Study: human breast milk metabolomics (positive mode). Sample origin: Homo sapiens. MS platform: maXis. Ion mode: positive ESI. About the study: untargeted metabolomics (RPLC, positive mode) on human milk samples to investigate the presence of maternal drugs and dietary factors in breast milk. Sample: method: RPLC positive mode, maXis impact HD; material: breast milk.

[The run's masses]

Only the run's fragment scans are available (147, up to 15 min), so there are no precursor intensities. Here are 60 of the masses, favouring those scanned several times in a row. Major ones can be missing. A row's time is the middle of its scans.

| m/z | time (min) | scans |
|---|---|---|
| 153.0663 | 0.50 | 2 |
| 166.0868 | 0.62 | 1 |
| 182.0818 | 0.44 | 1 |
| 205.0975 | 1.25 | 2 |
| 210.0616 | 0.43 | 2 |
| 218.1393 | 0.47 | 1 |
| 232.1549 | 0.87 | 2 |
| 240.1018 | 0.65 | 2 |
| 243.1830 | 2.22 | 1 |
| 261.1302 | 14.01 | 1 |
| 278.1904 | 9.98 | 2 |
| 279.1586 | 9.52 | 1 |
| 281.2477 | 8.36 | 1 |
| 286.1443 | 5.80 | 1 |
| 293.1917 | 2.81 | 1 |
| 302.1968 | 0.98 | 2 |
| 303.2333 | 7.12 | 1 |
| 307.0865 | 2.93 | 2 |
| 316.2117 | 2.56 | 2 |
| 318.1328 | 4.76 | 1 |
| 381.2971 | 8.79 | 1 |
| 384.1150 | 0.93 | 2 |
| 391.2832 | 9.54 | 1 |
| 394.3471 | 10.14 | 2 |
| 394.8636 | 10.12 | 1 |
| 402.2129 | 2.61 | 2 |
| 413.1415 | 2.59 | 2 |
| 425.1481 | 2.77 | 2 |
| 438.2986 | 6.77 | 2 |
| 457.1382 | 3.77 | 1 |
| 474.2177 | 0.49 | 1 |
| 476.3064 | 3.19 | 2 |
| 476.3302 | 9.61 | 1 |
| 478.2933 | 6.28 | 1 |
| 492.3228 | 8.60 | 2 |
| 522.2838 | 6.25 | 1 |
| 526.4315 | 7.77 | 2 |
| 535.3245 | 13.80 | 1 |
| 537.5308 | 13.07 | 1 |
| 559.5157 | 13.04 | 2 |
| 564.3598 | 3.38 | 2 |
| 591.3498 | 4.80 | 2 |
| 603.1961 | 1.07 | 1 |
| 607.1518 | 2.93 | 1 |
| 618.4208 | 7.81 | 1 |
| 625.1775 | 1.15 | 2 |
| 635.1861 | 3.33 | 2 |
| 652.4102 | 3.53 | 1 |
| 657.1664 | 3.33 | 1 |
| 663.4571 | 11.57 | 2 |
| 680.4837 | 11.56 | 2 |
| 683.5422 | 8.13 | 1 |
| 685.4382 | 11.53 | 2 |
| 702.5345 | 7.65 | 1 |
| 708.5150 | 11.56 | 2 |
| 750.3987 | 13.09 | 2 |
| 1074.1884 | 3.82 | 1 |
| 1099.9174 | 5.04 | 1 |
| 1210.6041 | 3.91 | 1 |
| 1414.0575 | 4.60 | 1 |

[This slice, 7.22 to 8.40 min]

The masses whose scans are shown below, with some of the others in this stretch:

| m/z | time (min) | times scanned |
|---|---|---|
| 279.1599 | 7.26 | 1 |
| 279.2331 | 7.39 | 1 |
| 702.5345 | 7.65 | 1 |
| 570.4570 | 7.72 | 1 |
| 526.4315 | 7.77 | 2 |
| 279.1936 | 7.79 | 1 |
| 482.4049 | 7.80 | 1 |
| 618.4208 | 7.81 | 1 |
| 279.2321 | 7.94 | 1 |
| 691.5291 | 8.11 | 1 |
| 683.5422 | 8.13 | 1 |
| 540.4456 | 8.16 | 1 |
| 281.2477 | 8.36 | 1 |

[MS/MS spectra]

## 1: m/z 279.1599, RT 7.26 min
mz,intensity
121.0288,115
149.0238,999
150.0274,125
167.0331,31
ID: [M+H]+ of C16H22O4; a weak lead is Dibutyl phthalate, CCCCOC(=O)c1ccccc1C(=O)OCCCC or something close to it. Estimated probability 0.52. Class: Benzene and substituted derivatives.

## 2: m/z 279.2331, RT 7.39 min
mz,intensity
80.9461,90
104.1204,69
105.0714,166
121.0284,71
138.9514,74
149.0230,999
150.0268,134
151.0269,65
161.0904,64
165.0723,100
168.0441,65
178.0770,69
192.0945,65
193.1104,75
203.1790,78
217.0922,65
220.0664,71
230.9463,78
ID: Tentative composition C18H31O2+. This scan alone may not settle the call. Some main peaks are unassigned, so the spectrum may be mixed.

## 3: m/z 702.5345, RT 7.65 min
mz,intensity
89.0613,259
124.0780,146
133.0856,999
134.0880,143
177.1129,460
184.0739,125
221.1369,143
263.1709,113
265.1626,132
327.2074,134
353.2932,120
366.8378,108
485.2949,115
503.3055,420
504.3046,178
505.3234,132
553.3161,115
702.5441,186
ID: Tentative composition C35H76NO12+. This scan alone may not settle the call. Estimated probability 0.72.
Possible structures for C35H72O12 [M+NH4]+ (probability):
  CCCCCCCCCCCCCOCCOCCOCCOCCOCCOCCOCCOCCOCCOCCOCCO, p=0.22
  CC(C)CCCCCCCCCCOCCOCCOCCOCCOCCOCCOCCOCCOCCOCCOCCO, p=0.04
  not listed, p=0.74

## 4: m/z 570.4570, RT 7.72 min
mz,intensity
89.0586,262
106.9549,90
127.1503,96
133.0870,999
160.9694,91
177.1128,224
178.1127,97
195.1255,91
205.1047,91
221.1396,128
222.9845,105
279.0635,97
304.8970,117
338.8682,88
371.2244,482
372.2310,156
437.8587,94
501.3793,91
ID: Likely formula C29H60O9 ([M+NH4]+, ion C29H64NO9+). Estimated probability 0.82. Class: Organooxygen compounds. This scan alone may not settle the call.
Possible structures for C29H60O9 [M+NH4]+ (probability):
  CCCCCCCCCCCC(C)OCCOCCOCCOCCOCCOCCOCCOCCO, p=0.22
  CCCCCCCCCCCCCOCCOCCOCCOCCOCCOCCOCCOCCO, p=0.15
  not listed, p=0.63

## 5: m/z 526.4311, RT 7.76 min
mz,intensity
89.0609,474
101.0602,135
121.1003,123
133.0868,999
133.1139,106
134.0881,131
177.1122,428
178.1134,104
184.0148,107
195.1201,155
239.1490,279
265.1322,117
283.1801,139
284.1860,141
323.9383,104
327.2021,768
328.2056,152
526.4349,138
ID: Likely formula C27H56O8 ([M+NH4]+, ion C27H60NO8+). Estimated probability 0.88. Class: Organooxygen compounds. This scan alone may not settle the call.
Possible structures for C27H56O8 [M+NH4]+ (probability):
  CCCCCCCCCCCCCOCCOCCOCCOCCOCCOCCOCCO, p=0.14
  CCCCCCCCCCCC(C)OCCOCCOCCOCCOCCOCCOCCO (in silico), p=0.08
  not listed, p=0.78

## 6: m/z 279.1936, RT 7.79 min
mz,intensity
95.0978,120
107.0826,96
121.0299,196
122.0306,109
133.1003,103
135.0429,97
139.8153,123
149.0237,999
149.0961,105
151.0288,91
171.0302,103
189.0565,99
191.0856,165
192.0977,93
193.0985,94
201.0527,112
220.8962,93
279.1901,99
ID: Formula candidates: C17H27O3+, score 0.15.

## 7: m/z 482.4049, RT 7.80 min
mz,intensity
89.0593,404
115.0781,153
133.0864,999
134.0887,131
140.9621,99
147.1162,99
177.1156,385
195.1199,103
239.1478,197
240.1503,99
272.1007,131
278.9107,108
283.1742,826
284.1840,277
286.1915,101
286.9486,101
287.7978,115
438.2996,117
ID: Tentative composition C25H56NO7+. This spectrum alone may not be enough to confirm it. Estimated probability 0.68.

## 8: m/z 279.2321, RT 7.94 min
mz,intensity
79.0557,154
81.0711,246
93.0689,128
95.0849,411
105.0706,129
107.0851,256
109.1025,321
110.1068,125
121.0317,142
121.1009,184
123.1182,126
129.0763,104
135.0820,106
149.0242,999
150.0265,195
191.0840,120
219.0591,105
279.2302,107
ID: Fragments: 109.1025 C8H13+, 107.0851 C8H11+, 95.0849 C7H11+, 81.0711 C6H9+. Ion formula C18H31O2+; adduct and structure open. Estimated probability 0.95.

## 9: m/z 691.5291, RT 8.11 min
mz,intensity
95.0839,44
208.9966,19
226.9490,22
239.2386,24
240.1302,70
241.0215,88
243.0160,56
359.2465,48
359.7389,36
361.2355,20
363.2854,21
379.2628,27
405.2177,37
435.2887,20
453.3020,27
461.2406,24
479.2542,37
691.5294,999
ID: Unknown.

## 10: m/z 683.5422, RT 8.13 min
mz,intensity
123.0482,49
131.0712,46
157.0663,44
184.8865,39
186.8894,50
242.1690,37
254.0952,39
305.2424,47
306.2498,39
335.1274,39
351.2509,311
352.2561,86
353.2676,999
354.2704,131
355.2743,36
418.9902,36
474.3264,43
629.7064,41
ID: Tentative composition C38H76NaO8+. This scan alone may not settle the call. Estimated probability 0.89.

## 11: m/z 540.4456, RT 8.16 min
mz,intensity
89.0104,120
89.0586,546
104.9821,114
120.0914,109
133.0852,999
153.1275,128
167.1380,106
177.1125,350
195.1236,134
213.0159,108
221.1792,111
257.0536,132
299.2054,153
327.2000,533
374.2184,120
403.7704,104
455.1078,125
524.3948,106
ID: Tentative composition C28H62NO8+. Estimated probability 0.56.
Possible structures for C28H58O8 [M+NH4]+ (probability):
  CCCCCCCCCCCCCCOCCOCCOCCOCCOCCOCCOCCO, p=0.44
  not listed, p=0.56

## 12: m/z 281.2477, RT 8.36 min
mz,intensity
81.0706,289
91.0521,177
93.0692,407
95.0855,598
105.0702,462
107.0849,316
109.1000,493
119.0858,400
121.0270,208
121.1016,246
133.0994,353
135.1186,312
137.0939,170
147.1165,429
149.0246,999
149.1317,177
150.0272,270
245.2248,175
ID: Precursor loses 2 H2O to 245.2248. Assigned ions: 147.1165 C11H15+, 109.1000 C8H13+, 105.0702 C8H9+, 95.0855 C7H11+. Ion formula C18H33O2+; adduct and structure open. Estimated probability 0.97.

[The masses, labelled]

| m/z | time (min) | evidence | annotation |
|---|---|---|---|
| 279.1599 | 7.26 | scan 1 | tentatively Dibutyl phthalate or an isomer, C16H22O4 [M+H]+, usually a lab contaminant |
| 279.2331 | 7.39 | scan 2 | tentatively C18H31O2+ (the spectrum may be mixed) |
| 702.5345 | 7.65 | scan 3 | tentatively C35H76NO12+ |
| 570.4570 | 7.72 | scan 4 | probably C29H60O9 [M+NH4]+ |
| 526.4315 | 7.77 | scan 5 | probably C27H56O8 [M+NH4]+ |
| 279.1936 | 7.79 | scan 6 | not assigned |
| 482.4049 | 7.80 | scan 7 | tentatively C25H56NO7+ |
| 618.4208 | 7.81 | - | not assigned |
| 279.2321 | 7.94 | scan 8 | C18H31O2+ |
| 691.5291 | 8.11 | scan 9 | not assigned |
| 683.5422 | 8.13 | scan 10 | tentatively C38H76NaO8+ |
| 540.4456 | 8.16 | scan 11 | tentatively C28H62NO8+ |
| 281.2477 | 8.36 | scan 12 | C18H33O2+ |